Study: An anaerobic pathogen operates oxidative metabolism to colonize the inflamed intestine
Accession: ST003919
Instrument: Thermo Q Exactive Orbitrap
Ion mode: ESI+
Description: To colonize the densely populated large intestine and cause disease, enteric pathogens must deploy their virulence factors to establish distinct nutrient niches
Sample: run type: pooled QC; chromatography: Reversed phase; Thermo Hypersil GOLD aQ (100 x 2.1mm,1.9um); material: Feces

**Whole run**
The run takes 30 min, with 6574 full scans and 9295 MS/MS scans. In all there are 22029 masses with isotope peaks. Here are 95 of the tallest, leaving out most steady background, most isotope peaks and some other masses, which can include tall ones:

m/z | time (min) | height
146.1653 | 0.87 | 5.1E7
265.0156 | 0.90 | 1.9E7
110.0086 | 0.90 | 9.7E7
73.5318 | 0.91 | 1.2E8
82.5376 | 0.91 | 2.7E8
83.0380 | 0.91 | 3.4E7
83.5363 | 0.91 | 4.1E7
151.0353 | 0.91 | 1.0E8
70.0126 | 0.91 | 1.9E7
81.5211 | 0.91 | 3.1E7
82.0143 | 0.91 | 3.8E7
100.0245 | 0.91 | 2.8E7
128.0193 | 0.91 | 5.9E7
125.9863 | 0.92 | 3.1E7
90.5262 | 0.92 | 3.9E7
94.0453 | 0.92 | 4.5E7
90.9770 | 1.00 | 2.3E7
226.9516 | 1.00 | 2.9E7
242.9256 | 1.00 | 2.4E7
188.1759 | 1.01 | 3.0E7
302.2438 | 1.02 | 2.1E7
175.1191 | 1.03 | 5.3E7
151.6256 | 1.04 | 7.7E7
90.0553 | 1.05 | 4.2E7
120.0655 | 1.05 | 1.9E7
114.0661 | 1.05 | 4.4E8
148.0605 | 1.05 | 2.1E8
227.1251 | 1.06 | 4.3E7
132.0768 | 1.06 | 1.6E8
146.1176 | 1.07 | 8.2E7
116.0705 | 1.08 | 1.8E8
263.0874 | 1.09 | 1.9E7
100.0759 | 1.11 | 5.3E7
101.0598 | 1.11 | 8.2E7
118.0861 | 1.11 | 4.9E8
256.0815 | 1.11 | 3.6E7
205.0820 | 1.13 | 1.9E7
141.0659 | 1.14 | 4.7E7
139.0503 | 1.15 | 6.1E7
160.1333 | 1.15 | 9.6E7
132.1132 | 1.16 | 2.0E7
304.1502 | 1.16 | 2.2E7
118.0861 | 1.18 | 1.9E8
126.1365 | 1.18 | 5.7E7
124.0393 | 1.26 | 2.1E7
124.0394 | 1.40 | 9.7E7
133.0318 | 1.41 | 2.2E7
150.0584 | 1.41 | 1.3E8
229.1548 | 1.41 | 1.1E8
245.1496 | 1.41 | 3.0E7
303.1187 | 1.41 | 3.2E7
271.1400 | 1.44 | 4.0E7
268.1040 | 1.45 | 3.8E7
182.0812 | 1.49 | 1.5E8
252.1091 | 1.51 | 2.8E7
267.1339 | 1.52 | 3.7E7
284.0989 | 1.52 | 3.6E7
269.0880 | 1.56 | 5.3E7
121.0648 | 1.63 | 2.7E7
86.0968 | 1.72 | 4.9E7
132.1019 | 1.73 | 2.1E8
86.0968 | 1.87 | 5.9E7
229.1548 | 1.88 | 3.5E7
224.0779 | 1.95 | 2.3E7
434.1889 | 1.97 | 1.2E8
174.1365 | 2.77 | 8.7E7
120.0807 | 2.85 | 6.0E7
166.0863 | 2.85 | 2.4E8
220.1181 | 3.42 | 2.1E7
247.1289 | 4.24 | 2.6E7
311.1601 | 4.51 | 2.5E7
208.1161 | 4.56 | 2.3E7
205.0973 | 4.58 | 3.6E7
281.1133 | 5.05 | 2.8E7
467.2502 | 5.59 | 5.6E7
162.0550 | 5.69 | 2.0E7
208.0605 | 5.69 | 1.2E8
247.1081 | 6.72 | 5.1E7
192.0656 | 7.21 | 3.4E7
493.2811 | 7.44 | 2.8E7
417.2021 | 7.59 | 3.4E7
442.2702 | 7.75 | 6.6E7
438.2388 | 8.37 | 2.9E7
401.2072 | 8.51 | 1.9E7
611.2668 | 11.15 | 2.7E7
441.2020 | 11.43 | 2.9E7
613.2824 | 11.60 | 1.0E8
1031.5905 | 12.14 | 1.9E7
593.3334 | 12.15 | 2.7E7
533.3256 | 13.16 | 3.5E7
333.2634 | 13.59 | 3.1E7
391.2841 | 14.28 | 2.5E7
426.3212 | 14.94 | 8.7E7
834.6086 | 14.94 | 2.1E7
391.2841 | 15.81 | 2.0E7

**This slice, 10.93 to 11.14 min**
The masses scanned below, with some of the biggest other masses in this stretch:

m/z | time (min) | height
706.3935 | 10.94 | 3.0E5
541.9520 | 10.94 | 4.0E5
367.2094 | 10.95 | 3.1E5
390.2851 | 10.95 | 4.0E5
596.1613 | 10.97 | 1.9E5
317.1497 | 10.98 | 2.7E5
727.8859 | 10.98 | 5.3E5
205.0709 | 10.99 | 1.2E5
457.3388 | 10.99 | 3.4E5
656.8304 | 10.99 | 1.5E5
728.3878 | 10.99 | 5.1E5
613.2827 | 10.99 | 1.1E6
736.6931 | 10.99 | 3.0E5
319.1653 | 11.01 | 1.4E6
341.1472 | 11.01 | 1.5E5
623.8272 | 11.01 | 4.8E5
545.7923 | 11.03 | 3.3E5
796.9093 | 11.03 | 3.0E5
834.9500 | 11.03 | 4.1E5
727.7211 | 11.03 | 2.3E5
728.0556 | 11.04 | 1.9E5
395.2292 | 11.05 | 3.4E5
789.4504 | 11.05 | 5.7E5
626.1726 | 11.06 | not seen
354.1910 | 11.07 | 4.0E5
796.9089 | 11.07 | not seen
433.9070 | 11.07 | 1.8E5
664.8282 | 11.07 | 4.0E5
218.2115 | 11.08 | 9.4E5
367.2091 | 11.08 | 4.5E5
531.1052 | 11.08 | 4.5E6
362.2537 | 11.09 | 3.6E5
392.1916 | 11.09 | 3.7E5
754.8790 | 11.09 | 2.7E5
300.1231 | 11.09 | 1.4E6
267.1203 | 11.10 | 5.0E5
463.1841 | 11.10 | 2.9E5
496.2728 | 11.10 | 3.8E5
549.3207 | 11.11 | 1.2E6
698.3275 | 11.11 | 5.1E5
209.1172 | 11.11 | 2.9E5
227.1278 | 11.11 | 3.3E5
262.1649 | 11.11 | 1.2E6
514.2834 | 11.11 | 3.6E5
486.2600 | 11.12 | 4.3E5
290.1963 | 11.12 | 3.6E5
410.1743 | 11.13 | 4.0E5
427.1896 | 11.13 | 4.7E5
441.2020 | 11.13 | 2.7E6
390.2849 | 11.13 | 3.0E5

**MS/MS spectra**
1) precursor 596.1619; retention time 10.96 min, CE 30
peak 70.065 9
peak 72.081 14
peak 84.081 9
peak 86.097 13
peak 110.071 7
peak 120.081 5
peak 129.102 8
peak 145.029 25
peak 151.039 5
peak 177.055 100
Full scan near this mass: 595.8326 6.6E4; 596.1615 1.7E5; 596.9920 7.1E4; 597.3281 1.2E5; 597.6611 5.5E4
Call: Ion formula C26H30NO15+; adduct and structure open. Estimated probability 0.96.
Annotated peaks: 145.029: C9H5O2+; 151.039: C8H7O3+; 177.055: C10H9O3+

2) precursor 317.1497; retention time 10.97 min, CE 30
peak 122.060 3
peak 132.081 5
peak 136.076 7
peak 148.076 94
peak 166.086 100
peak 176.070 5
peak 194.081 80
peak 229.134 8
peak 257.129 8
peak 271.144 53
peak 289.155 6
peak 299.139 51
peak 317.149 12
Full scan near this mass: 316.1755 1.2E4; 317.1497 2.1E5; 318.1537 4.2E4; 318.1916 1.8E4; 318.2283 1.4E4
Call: Ion formula C17H21N2O4+; adduct and structure open. Estimated probability 0.99.
Annotated peaks: 132.081: C9H10N+; 136.076: C8H10NO+; 148.076: C9H10NO+; 166.086: C9H12NO2+; 176.070: C10H10NO2+; 194.081: C10H12NO3+; 229.134: C14H17N2O+; 257.129: C15H17N2O2+; 271.144: C16H19N2O2+; 289.155: C16H21N2O3+; 299.139: C17H19N2O3+; 317.149: precursor

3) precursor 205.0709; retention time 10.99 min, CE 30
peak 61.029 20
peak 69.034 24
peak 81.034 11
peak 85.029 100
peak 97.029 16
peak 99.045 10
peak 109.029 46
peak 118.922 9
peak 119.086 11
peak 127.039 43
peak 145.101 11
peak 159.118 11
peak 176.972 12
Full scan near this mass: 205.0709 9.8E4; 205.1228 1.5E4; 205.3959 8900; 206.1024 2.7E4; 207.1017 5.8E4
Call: Ion formula C8H13O6+; adduct and structure open. Estimated probability 1.00.
Annotated peaks: 61.029: C2H5O2+; 69.034: C4H5O+; 81.034: C5H5O+; 85.029: C4H5O2+; 97.029: C5H5O2+; 99.045: C5H7O2+; 109.029: C6H5O2+; 127.039: C6H7O3+

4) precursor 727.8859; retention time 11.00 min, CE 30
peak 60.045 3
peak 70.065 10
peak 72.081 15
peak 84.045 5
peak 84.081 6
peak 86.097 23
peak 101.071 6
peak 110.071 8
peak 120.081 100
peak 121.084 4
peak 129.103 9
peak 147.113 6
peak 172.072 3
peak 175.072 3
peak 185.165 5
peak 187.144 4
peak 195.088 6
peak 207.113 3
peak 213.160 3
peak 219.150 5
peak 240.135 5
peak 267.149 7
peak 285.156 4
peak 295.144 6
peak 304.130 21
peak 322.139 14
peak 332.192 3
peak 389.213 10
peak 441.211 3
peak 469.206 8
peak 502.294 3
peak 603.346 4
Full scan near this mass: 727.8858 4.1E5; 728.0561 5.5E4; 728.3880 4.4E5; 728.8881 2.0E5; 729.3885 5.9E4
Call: Low-mass fragments fit 147.113 C6H15N2O2+, 129.103 C6H13N2O+, 120.081 C8H10N+, 110.071 C5H8N3+, 101.071 C4H9N2O+, 86.097 C5H12N+, 84.081 C5H10N+, 72.081 C4H10N+, 70.065 C4H8N+. Possible markers: 120.081 (phenylalanine immonium), 86.097 (leucine or isoleucine immonium). The spectrum may be mixed.

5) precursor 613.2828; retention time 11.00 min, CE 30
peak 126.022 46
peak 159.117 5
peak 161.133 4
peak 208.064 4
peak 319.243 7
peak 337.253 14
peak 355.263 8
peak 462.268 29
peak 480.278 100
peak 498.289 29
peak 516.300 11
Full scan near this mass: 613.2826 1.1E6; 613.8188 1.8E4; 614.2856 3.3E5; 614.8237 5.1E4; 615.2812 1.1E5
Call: Ion formula C26H49N2O10S2+; adduct and structure open.

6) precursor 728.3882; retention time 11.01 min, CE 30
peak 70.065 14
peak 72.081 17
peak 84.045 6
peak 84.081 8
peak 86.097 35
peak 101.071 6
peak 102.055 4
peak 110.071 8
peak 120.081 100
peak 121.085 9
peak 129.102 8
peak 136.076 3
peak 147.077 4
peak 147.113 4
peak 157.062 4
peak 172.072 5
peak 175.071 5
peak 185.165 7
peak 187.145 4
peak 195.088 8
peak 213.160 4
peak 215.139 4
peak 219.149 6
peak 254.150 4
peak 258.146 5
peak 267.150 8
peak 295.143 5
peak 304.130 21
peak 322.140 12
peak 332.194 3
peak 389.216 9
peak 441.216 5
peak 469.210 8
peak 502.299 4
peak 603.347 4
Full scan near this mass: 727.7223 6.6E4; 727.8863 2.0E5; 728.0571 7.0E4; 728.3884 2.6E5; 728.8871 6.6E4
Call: Low-mass fragments fit 129.102 C6H13N2O+, 120.081 C8H10N+, 110.071 C5H8N3+, 101.071 C4H9N2O+, 86.097 C5H12N+, 84.081 C5H10N+, 84.045 C4H6NO+, 72.081 C4H10N+, 70.065 C4H8N+. Possible markers: 120.081 (phenylalanine immonium), 86.097 (leucine or isoleucine immonium). The spectrum may be mixed.

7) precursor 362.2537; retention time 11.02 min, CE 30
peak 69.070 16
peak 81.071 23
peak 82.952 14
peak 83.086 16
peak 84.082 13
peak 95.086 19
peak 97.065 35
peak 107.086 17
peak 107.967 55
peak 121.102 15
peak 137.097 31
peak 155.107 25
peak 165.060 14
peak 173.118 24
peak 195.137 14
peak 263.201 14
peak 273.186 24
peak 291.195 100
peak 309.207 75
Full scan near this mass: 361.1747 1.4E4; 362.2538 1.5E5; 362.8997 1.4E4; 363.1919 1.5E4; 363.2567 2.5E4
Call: Likely formula C18H32O6 ([M+NH4]+, ion C18H36NO6+). Estimated probability 0.99. Likely class: Fatty Acyls.
Candidates for C18H32O6 [M+NH4]+, with the chance of each: FA 18:2+4O, CCC(O)C1CC(O)C(C=CC(O)CCCCCCCC(=O)O)O1 19%; delta14-10-PhytoF, CCC(O)C=CC1OC(C(O)CCCCCCCC(=O)O)CC1O 15%; delta10-13-PhytoF, CCC1OC(C(O)C=CC(O)CCCCCCCC(=O)O)CC1O 11%; delta14-9-PhytoF, CCC(O)C=CC(O)C1CC(O)C(CCCCCCCC(=O)O)O1 7%; other 48%
Annotated peaks: 69.070: C5H9+; 81.071: C6H9+; 83.086: C6H11+; 95.086: C7H11+; 97.065: C6H9O+; 107.086: C8H11+; 121.102: C9H13+; 137.097: C9H13O+; 155.107: C9H15O2+; 173.118: C9H17O3+; 263.201: C17H27O2+; 273.186: C18H25O2+; 291.195: C18H27O3+

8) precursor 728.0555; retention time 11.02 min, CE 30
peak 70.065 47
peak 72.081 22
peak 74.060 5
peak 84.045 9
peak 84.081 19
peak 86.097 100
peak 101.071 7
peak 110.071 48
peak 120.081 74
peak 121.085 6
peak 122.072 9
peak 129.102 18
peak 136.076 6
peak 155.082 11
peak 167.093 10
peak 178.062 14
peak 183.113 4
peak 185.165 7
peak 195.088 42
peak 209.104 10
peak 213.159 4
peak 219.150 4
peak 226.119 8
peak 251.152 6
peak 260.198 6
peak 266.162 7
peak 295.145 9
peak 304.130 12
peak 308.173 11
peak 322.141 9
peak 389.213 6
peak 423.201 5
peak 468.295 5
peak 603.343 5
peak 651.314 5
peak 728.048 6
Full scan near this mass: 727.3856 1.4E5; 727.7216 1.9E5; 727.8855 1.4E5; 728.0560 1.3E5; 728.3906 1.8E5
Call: Low-mass fragments fit 167.093 C7H11N4O+, 155.082 C7H11N2O2+, 136.076 C8H10NO+, 129.102 C6H13N2O+, 122.072 C6H8N3+, 120.081 C8H10N+, 110.071 C5H8N3+, 101.071 C4H9N2O+, 86.097 C5H12N+, 84.081 C5H10N+, 74.060 C3H8NO+, 72.081 C4H10N+, 70.065 C4H8N+. Possible markers: 120.081 (phenylalanine immonium), 110.071 (histidine immonium), 86.097 (leucine or isoleucine immonium). The spectrum may be mixed.

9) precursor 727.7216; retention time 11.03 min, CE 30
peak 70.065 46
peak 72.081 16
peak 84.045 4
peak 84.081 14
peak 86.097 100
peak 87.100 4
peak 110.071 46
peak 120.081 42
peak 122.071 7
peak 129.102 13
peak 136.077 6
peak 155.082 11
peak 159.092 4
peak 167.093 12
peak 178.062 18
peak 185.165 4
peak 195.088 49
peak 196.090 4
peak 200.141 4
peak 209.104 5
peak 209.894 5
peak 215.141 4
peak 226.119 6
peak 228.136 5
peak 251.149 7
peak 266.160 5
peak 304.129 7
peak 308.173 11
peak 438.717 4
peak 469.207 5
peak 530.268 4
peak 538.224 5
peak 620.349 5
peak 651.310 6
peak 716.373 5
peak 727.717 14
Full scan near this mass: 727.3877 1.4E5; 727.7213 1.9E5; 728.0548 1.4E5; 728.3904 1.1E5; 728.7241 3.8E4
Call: Low-mass fragments fit 167.093 C7H11N4O+, 155.082 C7H11N2O2+, 129.102 C6H13N2O+, 122.071 C6H8N3+, 120.081 C8H10N+, 110.071 C5H8N3+, 86.097 C5H12N+, 84.081 C5H10N+, 72.081 C4H10N+, 70.065 C4H8N+. Possible markers: 120.081 (phenylalanine immonium), 110.071 (histidine immonium), 86.097 (leucine or isoleucine immonium). The spectrum may be mixed.

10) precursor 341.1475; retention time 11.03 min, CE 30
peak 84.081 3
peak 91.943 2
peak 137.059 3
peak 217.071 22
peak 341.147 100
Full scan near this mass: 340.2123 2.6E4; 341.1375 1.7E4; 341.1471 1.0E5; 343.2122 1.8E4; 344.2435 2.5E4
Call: Best ion formula, uncertain: C17H22N2NaO4+. Estimated probability 0.83.
Annotated peaks: 84.081: C5H10N+; 137.059: C8H9O2+; 217.071: C10H12NNaO3+•; 341.147: precursor

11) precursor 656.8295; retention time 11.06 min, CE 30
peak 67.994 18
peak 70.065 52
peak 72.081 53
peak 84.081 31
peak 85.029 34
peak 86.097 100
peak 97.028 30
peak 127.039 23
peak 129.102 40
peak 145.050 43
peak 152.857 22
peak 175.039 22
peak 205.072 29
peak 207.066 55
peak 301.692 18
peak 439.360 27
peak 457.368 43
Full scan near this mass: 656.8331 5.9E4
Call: Low-mass fragments fit 129.102 C6H13N2O+, 127.039 C6H7O3+, 97.028 C5H5O2+, 86.097 C5H12N+, 85.029 C4H5O2+, 72.081 C4H10N+, 70.065 C4H8N+. Possible markers: 86.097 (leucine or isoleucine immonium), 70.065 (proline immonium).

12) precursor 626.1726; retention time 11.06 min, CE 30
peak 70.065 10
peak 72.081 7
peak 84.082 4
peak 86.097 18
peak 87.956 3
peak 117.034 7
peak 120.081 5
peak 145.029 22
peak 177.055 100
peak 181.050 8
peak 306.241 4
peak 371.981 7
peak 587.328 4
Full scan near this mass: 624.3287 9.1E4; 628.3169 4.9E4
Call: Likely formula C27H28O16 ([M+NH4]+, ion C27H32NO16+). Estimated probability 0.75.
Annotated peaks: 117.034: C8H5O+; 145.029: C9H5O2+; 177.055: C10H9O3+; 181.050: C9H9O4+

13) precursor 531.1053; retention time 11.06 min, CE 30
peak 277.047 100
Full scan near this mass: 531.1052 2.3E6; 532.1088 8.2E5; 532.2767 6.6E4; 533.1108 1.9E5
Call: Best ion formula, uncertain: C30H20NaO8+. A better scan would help confirm this. Estimated probability 0.72.
Annotated peaks: 277.047: C15H10NaO4+

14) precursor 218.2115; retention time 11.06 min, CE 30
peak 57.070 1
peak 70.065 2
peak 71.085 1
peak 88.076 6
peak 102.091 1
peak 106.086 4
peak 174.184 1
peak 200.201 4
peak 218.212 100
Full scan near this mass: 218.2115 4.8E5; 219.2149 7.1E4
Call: [M+H]+ of C12H27NO2; best candidate, uncertain: 2-[2-hydroxyethyl(octyl)amino]ethanol, CCCCCCCCN(CCO)CCO. Estimated probability 0.60. Likely class: Organonitrogen compounds.
Candidates, with the chance of each: 2-[2-hydroxyethyl(octyl)amino]ethanol, CCCCCCCCN(CCO)CCO as [M+H]+ 60%; Dodecanoic acid, CCCCCCCCCCCC(=O)O as [M+NH4]+ 7%; other 33%
Annotated peaks: 57.070: C4H9+; 70.065: C4H8N+; 71.085: C5H11+; 88.076: C4H10NO+; 102.091: C5H12NO+; 106.086: C4H12NO2+; 200.201: C12H26NO+; 218.212: precursor

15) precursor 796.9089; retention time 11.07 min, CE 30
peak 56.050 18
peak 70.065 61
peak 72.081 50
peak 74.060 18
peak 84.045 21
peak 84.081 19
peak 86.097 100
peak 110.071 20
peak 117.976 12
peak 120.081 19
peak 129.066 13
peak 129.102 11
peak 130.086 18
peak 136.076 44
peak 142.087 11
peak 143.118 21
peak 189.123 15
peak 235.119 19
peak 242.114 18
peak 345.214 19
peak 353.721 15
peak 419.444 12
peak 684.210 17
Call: Low-mass fragments fit 143.118 C7H15N2O+, 136.076 C8H10NO+, 130.086 C6H12NO2+, 129.102 C6H13N2O+, 129.066 C5H9N2O2+, 120.081 C8H10N+, 110.071 C5H8N3+, 86.097 C5H12N+, 84.081 C5H10N+, 84.045 C4H6NO+, 74.060 C3H8NO+, 72.081 C4H10N+, 70.065 C4H8N+, 56.050 C3H6N+. Possible markers: 136.076 (tyrosine immonium), 120.081 (phenylalanine immonium), 110.071 (histidine immonium).

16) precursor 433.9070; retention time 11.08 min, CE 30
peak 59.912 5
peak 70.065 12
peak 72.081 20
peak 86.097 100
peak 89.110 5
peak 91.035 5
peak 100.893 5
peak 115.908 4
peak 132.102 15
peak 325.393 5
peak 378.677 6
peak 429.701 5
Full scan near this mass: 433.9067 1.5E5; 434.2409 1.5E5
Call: Low-mass fragments fit 132.102 C6H14NO2+, 86.097 C5H12N+, 72.081 C4H10N+, 70.065 C4H8N+. Possible markers: 86.097 (leucine or isoleucine immonium). The spectrum may be mixed.

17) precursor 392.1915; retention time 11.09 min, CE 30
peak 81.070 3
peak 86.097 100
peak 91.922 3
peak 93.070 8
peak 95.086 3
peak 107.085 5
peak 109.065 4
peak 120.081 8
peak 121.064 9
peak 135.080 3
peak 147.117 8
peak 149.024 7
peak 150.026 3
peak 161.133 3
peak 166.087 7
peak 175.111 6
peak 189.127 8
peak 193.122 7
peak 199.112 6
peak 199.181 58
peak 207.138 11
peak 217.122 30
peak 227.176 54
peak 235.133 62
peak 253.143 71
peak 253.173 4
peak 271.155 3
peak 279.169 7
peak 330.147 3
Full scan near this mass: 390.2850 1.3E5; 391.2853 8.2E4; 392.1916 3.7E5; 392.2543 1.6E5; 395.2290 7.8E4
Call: Best ion formula, uncertain: C17H30NO9+. A better scan would help confirm this. Estimated probability 0.76.
Annotated peaks: 93.070: C7H9+; 107.085: C8H11+; 121.064: C8H9O+; 147.117: C11H15+; 149.024: C8H5O3+; 166.087: C9H12NO2+; 175.111: C12H15O+; 189.127: C13H17O+; 193.122: C12H17O2+; 199.112: C14H15O+; 207.138: C13H19O2+; 217.122: C14H17O2+; 235.133: C14H19O3+; 253.143: C14H21O4+

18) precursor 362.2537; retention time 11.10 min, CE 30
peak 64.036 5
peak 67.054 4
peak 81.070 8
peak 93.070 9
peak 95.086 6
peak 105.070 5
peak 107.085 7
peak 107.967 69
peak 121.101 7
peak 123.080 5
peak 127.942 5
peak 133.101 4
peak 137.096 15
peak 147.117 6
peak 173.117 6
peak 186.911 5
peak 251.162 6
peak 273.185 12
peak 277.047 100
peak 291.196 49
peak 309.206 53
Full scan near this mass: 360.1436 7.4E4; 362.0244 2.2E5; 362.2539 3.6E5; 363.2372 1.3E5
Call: Likely formula C18H32O6 ([M+NH4]+, ion C18H36NO6+). Much of the strong signal is not assigned to this ion.

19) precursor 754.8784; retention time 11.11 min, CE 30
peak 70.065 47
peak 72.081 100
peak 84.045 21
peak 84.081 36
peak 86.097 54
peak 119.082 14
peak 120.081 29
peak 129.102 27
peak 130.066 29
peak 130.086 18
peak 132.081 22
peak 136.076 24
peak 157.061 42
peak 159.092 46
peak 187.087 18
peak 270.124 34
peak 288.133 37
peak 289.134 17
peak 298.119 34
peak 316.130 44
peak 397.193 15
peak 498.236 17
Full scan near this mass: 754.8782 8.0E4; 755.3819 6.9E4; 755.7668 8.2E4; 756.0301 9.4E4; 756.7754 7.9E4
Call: Low-mass fragments fit 159.092 C10H11N2+, 157.061 C6H9N2O3+, 136.076 C8H10NO+, 132.081 C9H10N+, 130.086 C6H12NO2+, 130.066 C9H8N+, 129.102 C6H13N2O+, 120.081 C8H10N+, 119.082 C4H11N2O2+, 86.097 C5H12N+, 84.081 C5H10N+, 84.045 C4H6NO+, 72.081 C4H10N+, 70.065 C4H8N+. Possible markers: 159.092 (tryptophan immonium), 136.076 (tyrosine immonium), 130.066 (indole methylene).

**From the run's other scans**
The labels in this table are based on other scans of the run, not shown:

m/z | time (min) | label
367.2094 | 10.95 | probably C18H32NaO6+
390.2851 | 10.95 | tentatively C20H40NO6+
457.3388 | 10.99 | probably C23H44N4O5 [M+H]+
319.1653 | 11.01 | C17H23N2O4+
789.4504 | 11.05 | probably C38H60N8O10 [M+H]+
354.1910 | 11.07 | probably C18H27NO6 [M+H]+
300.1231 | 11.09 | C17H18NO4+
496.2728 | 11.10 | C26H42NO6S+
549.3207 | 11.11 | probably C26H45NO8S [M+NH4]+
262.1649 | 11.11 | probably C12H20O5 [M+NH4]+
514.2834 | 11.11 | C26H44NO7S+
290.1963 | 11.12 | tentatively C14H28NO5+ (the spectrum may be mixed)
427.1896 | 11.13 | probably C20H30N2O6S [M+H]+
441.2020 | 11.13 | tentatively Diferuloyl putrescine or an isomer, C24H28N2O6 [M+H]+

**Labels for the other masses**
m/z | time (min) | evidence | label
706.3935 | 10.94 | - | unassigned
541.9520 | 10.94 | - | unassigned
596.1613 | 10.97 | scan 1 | C26H30NO15+
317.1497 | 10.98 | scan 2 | C17H21N2O4+
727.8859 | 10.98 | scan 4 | unassigned
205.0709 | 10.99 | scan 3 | C8H13O6+
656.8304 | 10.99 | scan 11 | unassigned
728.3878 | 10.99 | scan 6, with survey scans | probably an isotope peak of 727.8859
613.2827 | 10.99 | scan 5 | probably C26H49N2O10S2+
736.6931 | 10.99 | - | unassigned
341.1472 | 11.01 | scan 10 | tentatively C17H22N2NaO4+
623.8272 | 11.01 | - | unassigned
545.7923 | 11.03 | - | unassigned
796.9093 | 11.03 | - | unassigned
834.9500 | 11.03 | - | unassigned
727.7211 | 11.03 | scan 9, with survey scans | probably an isotope peak of 727.3860
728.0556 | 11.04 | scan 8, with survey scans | probably an isotope peak of 727.3860
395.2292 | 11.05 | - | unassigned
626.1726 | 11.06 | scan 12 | probably C27H28O16 [M+NH4]+ (not in the survey scan, so doubtful)
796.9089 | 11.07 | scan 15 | unassigned
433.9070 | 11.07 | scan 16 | unassigned
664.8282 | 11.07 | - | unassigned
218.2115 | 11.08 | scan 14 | tentatively 2-[2-hydroxyethyl(octyl)amino]ethanol, C12H27NO2 [M+H]+, usually a lab contaminant
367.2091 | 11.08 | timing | probably [M+Na]+ of the molecule that gives 362.2537 (C18H32O6)
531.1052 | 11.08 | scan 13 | tentatively C30H20NaO8+
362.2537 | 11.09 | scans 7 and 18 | probably C18H32O6 [M+NH4]+
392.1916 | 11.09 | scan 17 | tentatively C17H30NO9+
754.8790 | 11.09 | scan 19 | unassigned
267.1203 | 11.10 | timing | probably [M+Na]+ of the molecule that gives 262.1649 (C12H20O5)
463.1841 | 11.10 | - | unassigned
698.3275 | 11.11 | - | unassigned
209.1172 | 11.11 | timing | probably [M+H-2H2O]+ of the molecule that gives 262.1649 (C12H20O5)
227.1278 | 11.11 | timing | probably [M+H-H2O]+ of the molecule that gives 262.1649 (C12H20O5)
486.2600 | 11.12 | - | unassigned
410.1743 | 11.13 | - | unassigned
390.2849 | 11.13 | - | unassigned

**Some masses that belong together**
- At 11.09 min, 2 masses probably come from one molecule, C18H32O6: 362.2537 [M+NH4]+ and 367.2091 [M+Na]+.
- At 11.11 min, 4 masses probably come from one molecule, C12H20O5: 262.1649 [M+NH4]+, 267.1203 [M+Na]+, 227.1278 [M+H-H2O]+ and 209.1172 [M+H-2H2O]+.